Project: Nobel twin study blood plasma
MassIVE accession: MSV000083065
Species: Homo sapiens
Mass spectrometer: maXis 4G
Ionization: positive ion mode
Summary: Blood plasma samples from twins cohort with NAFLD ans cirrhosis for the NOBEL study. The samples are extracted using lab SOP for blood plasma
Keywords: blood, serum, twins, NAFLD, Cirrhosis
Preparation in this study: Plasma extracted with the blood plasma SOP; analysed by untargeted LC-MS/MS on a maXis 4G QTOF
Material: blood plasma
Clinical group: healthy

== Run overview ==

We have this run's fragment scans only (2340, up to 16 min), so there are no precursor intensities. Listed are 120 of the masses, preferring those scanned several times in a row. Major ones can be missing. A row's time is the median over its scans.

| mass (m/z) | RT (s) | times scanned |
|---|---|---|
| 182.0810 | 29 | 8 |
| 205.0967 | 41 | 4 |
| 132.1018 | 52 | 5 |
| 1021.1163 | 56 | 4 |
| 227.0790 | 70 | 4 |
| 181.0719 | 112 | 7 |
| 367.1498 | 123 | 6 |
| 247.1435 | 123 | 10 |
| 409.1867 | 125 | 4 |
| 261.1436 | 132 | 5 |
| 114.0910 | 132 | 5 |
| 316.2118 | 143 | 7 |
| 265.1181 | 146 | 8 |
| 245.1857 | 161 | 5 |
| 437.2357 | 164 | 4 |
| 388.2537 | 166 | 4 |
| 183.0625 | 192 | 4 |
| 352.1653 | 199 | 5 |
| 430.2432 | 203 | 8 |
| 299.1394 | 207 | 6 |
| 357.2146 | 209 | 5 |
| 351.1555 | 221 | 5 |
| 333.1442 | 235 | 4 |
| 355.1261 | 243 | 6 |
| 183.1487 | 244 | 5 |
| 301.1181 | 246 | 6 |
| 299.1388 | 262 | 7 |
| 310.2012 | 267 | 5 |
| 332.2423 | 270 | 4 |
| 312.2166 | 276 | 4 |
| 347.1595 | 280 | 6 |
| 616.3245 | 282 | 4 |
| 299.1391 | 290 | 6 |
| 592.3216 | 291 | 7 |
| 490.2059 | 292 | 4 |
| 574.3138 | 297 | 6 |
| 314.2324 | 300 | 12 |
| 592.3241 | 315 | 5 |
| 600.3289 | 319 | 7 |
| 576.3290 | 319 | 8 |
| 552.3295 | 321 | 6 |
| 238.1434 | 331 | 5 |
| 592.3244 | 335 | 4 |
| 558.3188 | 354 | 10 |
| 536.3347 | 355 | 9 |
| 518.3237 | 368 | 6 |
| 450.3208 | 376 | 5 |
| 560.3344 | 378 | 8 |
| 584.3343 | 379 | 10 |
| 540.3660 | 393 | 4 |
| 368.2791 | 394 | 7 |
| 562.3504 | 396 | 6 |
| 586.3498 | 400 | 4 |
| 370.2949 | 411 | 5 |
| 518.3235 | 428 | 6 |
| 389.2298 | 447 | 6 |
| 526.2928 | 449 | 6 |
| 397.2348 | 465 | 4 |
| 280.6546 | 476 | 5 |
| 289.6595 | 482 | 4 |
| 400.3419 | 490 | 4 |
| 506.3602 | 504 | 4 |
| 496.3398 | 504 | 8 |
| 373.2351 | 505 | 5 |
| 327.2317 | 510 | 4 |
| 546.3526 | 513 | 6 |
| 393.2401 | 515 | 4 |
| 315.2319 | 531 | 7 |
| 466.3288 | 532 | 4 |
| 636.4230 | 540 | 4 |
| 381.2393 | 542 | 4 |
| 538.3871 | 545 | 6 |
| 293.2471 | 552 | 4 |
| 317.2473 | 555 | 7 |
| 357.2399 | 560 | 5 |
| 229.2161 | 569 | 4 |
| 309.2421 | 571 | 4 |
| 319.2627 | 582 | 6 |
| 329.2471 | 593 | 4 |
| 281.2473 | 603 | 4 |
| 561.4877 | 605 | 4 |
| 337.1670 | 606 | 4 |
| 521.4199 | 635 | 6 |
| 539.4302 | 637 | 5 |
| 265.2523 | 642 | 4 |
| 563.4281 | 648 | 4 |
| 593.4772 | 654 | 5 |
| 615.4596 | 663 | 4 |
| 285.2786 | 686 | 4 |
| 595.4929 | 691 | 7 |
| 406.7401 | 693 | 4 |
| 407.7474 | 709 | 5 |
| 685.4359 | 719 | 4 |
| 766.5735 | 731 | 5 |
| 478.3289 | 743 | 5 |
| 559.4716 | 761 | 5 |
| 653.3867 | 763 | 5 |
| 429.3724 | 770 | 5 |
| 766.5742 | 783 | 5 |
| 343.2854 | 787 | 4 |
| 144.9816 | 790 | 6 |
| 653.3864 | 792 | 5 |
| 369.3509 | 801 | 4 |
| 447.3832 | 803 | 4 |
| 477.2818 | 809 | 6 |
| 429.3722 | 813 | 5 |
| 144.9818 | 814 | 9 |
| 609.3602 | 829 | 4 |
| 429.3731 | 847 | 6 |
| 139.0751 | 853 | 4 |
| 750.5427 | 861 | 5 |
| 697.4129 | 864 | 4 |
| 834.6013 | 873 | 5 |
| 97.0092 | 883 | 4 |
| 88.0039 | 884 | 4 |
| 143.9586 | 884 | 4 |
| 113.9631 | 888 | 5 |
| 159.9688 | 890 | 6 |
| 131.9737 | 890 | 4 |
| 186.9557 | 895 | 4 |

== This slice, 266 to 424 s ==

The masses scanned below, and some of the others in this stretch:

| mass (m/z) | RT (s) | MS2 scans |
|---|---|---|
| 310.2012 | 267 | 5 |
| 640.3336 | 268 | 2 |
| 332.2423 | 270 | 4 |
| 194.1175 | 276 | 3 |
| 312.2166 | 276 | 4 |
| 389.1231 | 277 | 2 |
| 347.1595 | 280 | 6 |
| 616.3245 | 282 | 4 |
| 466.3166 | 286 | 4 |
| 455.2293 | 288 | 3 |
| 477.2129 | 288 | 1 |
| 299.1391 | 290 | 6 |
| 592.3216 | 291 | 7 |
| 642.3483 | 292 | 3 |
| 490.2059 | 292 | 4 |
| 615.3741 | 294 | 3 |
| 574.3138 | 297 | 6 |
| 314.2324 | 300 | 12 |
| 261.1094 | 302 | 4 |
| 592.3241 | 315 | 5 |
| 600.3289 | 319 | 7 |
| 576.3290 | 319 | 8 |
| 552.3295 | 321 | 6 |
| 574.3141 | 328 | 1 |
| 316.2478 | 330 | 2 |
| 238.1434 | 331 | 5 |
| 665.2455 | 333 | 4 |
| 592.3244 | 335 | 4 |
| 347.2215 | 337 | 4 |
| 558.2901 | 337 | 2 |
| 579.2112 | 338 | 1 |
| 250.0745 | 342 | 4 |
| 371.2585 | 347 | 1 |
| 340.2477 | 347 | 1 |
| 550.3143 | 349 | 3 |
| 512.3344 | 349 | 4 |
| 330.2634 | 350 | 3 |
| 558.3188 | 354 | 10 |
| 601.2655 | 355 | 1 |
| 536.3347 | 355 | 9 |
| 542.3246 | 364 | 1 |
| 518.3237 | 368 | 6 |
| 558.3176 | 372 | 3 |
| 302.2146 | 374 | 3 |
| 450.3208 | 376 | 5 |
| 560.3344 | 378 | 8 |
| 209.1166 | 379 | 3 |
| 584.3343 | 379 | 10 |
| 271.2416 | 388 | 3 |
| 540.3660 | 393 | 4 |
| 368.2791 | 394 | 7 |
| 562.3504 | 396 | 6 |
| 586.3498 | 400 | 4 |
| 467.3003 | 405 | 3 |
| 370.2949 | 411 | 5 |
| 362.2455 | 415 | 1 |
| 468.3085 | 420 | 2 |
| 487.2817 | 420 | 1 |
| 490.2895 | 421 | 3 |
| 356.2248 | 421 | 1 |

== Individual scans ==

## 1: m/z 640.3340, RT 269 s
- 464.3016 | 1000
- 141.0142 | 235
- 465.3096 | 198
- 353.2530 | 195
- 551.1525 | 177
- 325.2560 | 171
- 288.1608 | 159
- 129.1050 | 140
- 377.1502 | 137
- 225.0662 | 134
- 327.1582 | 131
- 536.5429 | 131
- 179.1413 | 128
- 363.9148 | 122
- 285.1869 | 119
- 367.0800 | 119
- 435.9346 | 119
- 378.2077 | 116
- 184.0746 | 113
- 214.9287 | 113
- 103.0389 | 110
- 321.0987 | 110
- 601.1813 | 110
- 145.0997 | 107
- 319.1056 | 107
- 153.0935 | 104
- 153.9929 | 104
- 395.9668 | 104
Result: Ion formula probably C32H50NO12+. A better scan would help confirm this.

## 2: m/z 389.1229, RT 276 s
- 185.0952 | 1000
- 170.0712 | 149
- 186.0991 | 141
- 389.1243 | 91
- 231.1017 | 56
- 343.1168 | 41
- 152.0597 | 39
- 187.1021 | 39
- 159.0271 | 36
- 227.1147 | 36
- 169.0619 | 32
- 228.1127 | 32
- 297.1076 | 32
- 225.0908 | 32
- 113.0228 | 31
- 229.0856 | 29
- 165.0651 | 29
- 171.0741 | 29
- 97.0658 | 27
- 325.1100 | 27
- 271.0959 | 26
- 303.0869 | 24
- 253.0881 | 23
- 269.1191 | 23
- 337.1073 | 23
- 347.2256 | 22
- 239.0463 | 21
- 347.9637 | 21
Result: Ion formula probably C20H21O8+. Estimated probability 0.76.
Peaks: m/z 170.0712 C12H10O+• | m/z 185.0952 C13H13O+ | m/z 231.1017 C14H15O3+ | m/z 343.1168 C19H19O6+ (loss of CH2O2) | m/z 389.1243 C20H21O8+ precursor

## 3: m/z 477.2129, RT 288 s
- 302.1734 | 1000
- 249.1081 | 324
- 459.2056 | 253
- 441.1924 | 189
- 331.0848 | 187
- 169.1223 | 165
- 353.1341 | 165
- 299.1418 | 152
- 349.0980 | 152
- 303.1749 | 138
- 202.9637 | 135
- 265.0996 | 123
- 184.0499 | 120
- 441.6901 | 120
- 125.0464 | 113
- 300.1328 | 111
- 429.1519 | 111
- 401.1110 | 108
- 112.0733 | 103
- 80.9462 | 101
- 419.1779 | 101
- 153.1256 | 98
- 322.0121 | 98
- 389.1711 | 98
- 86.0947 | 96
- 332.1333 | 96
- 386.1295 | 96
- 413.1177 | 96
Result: Losses from the precursor: 2 H2O to 441.1924. Small ions: 169.1223 C10H17O2+. No confident formula. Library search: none.

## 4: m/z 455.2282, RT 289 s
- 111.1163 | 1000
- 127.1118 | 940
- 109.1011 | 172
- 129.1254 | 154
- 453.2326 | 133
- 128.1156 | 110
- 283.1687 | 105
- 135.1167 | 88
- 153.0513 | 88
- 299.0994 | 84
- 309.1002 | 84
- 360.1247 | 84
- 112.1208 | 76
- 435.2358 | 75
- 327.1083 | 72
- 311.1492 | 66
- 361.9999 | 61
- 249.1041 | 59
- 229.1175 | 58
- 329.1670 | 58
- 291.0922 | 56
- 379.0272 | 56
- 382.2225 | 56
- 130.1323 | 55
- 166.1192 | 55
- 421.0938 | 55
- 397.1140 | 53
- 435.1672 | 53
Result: Small ions: 135.1167 C10H15+, 127.1118 C8H15O+, 111.1163 C8H15+, 109.1011 C8H13+. No confident formula. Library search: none.

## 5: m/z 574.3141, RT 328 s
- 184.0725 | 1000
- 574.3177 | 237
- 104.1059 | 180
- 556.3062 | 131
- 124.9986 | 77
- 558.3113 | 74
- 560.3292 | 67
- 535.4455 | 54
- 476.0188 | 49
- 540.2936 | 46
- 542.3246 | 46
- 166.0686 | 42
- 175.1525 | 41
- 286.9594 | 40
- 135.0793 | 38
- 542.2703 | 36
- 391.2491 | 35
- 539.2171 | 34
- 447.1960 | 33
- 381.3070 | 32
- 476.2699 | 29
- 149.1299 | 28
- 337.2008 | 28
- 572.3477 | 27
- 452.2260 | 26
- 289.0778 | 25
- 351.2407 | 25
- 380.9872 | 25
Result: The ion is C28H49NO9P+. Estimated probability 0.95.
Peaks: m/z 104.1059 C5H14NO+ | m/z 124.9986 C2H6O4P+ | m/z 574.3177 C28H49NO9P+ precursor
Structure candidates for C28H50NO10P [M+H-H2O]+, most likely first: 2-(prostaglandin E2)-glycero-3-phosphocholine, CCCCCC(O)C=CC1C(O)CC(=O)C1CC=CCCCC(=O)OC(CO)COP(=O)([O-])OCC[N+](C)(C)C: 22% | 2-(prostaglandin H2)-glycero-3-phosphocholine, CCCCCC(O)C=CC1C2CC(OO2)C1CC=CCCCC(=O)OC(CO)COP(=O)([O-])OCC[N+](C)(C)C: 21% | none of these: 57%

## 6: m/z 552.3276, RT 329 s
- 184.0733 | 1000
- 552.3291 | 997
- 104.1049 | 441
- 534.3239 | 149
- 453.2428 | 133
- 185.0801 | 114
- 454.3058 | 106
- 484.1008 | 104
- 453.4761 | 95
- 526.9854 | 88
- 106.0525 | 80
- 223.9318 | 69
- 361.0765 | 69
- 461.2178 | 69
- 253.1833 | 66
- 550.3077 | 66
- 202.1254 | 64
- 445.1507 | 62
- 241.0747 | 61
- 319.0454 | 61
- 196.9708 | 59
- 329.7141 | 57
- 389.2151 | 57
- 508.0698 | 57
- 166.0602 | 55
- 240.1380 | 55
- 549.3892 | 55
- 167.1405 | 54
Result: The ion is C26H51NO9P+. Estimated probability 0.97.
Peaks: m/z 185.0801 C9H13O4+ | m/z 240.1380 C16H18NO+ | m/z 454.3058 C25H45NO4P+ | m/z 552.3291 C26H51NO9P+ precursor

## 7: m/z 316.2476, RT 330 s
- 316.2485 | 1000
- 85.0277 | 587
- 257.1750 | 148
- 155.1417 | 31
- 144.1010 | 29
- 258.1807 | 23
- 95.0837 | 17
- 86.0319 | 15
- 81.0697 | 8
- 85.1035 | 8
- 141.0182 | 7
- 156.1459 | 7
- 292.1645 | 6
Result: Fragments are those of a acylcarnitine. Mass fits CAR 10:0, C17H33NO4, as [M+H]+. The spectrum gives chain length, not branching or attachment site.
Peaks: m/z 85.0277 C4H5O2+ | m/z 144.1010 C7H14NO2+ | m/z 155.1417 C10H19O+ | m/z 257.1750 C14H25O4+ (loss of C3H9N) | m/z 316.2485 C17H34NO4+ precursor

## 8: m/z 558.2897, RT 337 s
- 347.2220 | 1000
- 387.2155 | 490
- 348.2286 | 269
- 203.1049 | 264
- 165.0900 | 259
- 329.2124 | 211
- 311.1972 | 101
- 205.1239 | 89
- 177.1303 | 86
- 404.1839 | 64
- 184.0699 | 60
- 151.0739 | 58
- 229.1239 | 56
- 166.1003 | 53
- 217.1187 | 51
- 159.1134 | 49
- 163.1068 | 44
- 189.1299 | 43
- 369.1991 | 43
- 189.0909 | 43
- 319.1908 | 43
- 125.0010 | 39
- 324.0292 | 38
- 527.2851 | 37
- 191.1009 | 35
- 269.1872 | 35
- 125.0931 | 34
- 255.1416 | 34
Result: The ion is C27H44NO11+. Estimated probability 0.92.
Peaks: m/z 151.0739 C9H11O2+ | m/z 165.0900 C10H13O2+ | m/z 189.0909 C12H13O2+ | m/z 319.1908 C19H27O4+ | m/z 329.2124 C24H27N+• | m/z 347.2220 C21H31O4+ | m/z 348.2286 C21H32O4+•

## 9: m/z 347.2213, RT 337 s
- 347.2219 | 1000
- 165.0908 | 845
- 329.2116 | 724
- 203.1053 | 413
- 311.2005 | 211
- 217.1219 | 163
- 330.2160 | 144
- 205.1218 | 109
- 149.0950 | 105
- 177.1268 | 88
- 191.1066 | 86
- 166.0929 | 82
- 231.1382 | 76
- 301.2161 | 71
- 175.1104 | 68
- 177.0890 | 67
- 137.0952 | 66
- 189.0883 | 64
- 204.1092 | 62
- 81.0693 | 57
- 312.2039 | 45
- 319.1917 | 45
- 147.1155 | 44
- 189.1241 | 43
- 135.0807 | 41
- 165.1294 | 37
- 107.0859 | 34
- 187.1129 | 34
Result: The ion is C21H31O4+. Estimated probability 1.00.
Peaks: m/z 81.0693 C6H9+ | m/z 135.0807 C9H11O+ | m/z 137.0952 C9H13O+ | m/z 147.1155 C11H15+ | m/z 149.0950 C10H13O+ | m/z 165.0908 C10H13O2+ | m/z 175.1104 C12H15O+ | m/z 177.1268 C12H17O+ | m/z 191.1066 C12H15O2+ | m/z 203.1053 C13H15O2+ | m/z 205.1218 C13H17O2+ | m/z 217.1219 C14H17O2+ | m/z 231.1382 C15H19O2+ | m/z 301.2161 C20H29O2+ (loss of CH2O2) | m/z 311.2005 C21H27O2+ (loss of 2 H2O) | m/z 329.2116 C21H29O3+ (loss of H2O) | m/z 347.2219 C21H31O4+ precursor

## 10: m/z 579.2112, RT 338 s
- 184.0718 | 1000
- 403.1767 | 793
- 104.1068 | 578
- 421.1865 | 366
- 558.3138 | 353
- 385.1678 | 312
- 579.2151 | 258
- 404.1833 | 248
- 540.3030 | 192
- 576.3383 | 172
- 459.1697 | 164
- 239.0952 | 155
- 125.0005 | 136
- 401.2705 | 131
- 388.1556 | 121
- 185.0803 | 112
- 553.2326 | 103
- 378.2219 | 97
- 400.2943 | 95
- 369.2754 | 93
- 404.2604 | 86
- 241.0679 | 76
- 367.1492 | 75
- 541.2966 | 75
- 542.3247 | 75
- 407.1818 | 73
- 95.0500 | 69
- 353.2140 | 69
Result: Losses from the precursor: C6H8O6 to 403.1767. Small ions: 104.1068 C5H14NO+. Formula candidates: C26H35N4O9S+, score 0.13. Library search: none.

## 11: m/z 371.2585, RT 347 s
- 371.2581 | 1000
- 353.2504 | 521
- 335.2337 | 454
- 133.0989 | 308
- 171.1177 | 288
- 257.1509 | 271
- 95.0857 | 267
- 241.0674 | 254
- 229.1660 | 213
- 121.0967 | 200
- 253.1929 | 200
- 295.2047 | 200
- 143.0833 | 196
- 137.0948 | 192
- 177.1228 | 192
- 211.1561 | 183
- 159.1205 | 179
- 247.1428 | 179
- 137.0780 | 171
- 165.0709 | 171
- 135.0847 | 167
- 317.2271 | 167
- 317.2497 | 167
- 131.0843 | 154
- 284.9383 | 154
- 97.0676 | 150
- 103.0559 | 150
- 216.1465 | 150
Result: Ion formula probably C24H35O3+. Some main peaks are unassigned, so the spectrum may be mixed.

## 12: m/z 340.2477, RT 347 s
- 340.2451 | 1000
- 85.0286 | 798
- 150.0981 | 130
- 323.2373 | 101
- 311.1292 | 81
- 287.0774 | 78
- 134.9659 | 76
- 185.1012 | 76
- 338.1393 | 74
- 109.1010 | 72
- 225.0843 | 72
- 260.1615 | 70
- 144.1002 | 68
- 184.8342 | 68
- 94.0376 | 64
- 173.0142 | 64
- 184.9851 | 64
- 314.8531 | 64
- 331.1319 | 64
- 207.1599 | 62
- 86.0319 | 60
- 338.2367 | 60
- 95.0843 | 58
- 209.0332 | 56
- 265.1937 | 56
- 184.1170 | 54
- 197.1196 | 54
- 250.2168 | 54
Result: The ion is C19H34NO4+. Estimated probability 0.96. Likely class: Fatty Acyls.
Peaks: m/z 85.0286 C4H5O2+ | m/z 95.0843 C7H11+ | m/z 109.1010 C8H13+ | m/z 250.2168 C16H28NO+ (loss of C3H6O3) | m/z 340.2451 C19H34NO4+ precursor

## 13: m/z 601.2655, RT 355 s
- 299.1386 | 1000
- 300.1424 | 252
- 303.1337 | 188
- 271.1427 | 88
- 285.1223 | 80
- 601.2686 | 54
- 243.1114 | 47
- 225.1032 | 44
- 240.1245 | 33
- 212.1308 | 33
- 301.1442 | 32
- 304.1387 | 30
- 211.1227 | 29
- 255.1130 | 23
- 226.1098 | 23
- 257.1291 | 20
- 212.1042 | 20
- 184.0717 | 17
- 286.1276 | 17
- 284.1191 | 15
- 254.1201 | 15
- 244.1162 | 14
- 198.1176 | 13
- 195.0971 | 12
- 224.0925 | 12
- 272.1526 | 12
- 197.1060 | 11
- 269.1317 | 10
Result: The ion is C33H37N4O7+. Estimated probability 0.95. Likely class: Tetrapyrroles and derivatives.
Peaks: m/z 243.1114 C14H15N2O2+ | m/z 271.1427 C16H19N2O2+ | m/z 285.1223 C16H17N2O3+ | m/z 299.1386 C17H19N2O3+ | m/z 303.1337 C16H19N2O4+ | m/z 601.2686 C33H37N4O7+ precursor

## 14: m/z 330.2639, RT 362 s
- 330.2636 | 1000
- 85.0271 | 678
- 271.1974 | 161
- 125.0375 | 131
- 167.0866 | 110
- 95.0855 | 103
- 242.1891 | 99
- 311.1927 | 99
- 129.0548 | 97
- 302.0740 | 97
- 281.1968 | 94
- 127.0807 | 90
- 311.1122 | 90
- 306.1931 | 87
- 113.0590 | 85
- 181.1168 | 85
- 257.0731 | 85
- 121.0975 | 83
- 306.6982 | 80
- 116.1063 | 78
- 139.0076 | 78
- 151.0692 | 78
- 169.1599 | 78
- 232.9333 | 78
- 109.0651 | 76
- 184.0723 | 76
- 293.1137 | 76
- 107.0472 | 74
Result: Ion formula probably C18H36NO4+.

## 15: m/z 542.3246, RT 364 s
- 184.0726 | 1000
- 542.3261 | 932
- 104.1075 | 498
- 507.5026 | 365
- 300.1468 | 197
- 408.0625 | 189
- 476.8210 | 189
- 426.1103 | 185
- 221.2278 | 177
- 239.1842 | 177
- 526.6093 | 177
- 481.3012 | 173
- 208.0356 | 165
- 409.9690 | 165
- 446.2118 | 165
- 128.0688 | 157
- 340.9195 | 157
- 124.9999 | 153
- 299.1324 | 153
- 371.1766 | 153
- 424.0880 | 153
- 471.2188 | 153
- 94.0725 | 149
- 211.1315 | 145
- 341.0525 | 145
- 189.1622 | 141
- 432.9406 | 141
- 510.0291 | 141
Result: Fragments are those of a lysophosphatidylcholine. Mass fits LPC 20:5, C28H48NO7P, as [M+H]+.
Peaks: m/z 104.1075 C5H14NO+ | m/z 124.9999 C2H6O4P+ | m/z 189.1622 C14H21+ | m/z 208.0356 C6H11NO5P+ | m/z 211.1315 C12H19O3+ | m/z 300.1468 C15H25O4P+• | m/z 542.3261 C28H49NO7P+ precursor

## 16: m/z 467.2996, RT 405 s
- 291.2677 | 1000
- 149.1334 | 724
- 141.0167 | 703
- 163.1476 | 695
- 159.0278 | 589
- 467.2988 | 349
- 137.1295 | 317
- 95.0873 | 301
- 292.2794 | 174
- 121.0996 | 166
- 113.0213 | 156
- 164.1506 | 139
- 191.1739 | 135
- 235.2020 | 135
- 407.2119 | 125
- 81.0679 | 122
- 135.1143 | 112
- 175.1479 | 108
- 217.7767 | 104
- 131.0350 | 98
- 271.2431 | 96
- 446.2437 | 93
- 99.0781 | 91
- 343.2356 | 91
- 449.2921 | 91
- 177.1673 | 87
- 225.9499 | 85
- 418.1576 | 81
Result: The ion is C26H43O7+.

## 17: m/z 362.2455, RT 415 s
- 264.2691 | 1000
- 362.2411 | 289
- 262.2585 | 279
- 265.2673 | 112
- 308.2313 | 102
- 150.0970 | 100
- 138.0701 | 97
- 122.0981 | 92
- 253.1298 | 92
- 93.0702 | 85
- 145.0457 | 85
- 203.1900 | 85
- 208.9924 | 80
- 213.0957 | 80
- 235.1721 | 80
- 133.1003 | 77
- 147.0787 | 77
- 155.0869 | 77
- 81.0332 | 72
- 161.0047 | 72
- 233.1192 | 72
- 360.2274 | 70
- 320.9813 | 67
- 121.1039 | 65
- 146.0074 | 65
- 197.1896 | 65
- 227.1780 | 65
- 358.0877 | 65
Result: The ion is C18H37NO4P+. Estimated probability 0.98.
Peaks: m/z 81.0332 C5H5O+ | m/z 93.0702 C7H9+ | m/z 133.1003 C10H13+ | m/z 197.1896 C13H25O+ | m/z 227.1780 C17H23+ | m/z 264.2691 C18H34N+ (loss of H3PO4) | m/z 362.2411 C18H37NO4P+ precursor

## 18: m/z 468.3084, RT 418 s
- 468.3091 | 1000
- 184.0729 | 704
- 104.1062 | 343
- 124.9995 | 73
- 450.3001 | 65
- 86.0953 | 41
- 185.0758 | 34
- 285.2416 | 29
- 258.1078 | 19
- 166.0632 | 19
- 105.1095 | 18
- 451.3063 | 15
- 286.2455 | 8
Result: Lipid: LPC 14:0 (C22H46NO7P, [M+H]+).
Peaks: m/z 86.0953 C5H12N+ | m/z 104.1062 C5H14NO+ | m/z 124.9995 C2H6O4P+ | m/z 285.2416 C17H33O3+ | m/z 468.3091 C22H47NO7P+ precursor

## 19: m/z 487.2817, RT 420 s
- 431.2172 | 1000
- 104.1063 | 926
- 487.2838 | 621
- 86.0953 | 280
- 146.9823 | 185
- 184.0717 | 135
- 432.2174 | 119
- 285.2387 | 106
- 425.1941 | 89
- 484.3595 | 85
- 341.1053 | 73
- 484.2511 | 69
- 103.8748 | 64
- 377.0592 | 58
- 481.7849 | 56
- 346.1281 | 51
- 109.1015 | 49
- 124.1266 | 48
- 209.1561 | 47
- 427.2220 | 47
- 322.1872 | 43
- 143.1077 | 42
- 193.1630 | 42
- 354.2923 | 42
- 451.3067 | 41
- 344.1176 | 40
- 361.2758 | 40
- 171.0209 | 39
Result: Losses from the precursor: C4H8 to 431.2172. Small ions: 104.1063 C5H14NO+, 86.0953 C5H12N+. No confident formula. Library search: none.

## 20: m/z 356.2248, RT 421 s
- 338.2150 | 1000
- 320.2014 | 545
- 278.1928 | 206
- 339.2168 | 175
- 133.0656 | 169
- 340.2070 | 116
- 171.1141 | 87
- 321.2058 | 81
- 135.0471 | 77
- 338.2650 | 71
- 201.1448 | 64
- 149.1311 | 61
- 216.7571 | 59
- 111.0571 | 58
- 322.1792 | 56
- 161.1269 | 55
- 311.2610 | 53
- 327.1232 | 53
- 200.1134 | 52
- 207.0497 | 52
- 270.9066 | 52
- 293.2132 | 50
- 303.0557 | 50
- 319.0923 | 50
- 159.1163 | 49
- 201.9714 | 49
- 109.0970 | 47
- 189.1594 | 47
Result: Ion formula probably C19H34NO3S+. Estimated probability 0.56.
Peaks: m/z 135.0471 C5H11O2S+ | m/z 149.1311 C11H17+ | m/z 159.1163 C12H15+ | m/z 278.1928 C17H28NS+ (loss of C2H6O3) | m/z 338.2150 C19H32NO2S+ (loss of H2O) | m/z 340.2070 C19H32O3S+•

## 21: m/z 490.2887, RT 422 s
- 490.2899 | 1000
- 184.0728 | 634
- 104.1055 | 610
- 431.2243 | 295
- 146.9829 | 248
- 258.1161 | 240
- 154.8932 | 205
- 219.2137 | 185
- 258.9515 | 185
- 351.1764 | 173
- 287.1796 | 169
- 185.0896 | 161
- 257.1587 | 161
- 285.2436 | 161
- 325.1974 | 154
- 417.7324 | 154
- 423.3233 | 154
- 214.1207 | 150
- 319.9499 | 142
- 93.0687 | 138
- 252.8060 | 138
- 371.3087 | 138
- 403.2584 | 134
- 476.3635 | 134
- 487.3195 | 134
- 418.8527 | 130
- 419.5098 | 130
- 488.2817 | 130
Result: Elutes with scan 18, and together they fit one molecule, C22H46NO7P, as [M+H]+ there and [M+Na]+ here. The ion is then C22H46NNaO7P+.

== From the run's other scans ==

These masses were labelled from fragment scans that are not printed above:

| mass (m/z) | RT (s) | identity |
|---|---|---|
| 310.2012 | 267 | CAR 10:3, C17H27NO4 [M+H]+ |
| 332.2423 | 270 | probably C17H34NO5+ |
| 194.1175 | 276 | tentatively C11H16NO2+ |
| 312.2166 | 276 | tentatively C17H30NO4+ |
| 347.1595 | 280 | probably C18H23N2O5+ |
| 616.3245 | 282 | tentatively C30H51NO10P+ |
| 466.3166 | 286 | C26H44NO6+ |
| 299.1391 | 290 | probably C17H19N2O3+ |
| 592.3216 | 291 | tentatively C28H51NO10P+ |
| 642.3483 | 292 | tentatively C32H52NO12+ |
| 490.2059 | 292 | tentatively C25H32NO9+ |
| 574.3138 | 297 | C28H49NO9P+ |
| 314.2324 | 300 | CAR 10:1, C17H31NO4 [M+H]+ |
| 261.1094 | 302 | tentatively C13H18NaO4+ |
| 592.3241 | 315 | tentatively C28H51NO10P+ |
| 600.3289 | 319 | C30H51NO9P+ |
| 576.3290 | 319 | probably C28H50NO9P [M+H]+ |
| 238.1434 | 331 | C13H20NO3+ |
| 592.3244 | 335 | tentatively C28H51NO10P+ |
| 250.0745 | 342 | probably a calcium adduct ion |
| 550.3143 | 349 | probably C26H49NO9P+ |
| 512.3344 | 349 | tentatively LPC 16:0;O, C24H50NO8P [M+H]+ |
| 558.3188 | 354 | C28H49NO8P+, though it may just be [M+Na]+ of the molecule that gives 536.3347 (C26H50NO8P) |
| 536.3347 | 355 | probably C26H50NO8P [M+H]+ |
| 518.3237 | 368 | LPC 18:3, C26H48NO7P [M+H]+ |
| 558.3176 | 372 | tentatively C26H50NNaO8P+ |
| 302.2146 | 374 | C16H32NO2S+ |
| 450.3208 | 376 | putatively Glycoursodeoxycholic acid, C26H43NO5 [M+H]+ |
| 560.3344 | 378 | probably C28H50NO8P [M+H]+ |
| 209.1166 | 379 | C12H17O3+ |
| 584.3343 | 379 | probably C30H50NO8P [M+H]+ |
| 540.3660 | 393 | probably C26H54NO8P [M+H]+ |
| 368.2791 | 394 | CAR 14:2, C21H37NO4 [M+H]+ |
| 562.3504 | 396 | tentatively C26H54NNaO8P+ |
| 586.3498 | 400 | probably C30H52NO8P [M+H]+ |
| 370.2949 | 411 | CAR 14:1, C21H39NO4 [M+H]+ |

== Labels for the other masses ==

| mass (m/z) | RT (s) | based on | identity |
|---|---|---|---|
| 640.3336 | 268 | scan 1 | tentatively C32H50NO12+ |
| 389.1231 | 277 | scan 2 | tentatively C20H21O8+ |
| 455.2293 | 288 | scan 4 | unlabelled |
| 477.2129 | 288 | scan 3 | unlabelled |
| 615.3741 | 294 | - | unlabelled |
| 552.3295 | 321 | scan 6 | C26H51NO9P+ |
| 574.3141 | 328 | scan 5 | C28H49NO9P+ |
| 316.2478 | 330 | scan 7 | CAR 10:0, C17H33NO4 [M+H]+ |
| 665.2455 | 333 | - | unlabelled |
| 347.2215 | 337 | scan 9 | C21H31O4+ |
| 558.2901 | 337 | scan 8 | C27H44NO11+ |
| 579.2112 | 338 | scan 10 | unlabelled |
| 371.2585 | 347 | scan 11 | tentatively C24H35O3+ (the spectrum may be mixed) |
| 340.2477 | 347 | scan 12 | C19H34NO4+ |
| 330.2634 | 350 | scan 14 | tentatively C18H36NO4+ |
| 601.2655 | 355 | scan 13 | C33H37N4O7+ |
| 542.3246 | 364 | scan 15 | LPC 20:5, C28H48NO7P [M+H]+ |
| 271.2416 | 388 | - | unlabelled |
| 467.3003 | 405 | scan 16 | probably C26H43O7+ |
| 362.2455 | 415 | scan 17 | C18H37NO4P+ |
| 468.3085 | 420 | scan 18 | LPC 14:0, C22H46NO7P [M+H]+ |
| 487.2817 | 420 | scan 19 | unlabelled |
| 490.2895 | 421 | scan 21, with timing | probably [M+Na]+ of the molecule that gives 468.3085 (LPC 14:0) |
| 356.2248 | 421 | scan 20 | tentatively C19H34NO3S+ |

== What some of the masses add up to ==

- At 420 s, 2 masses probably come from one molecule, LPC 14:0 (C22H46NO7P): 468.3085 [M+H]+ and 490.2895 [M+Na]+.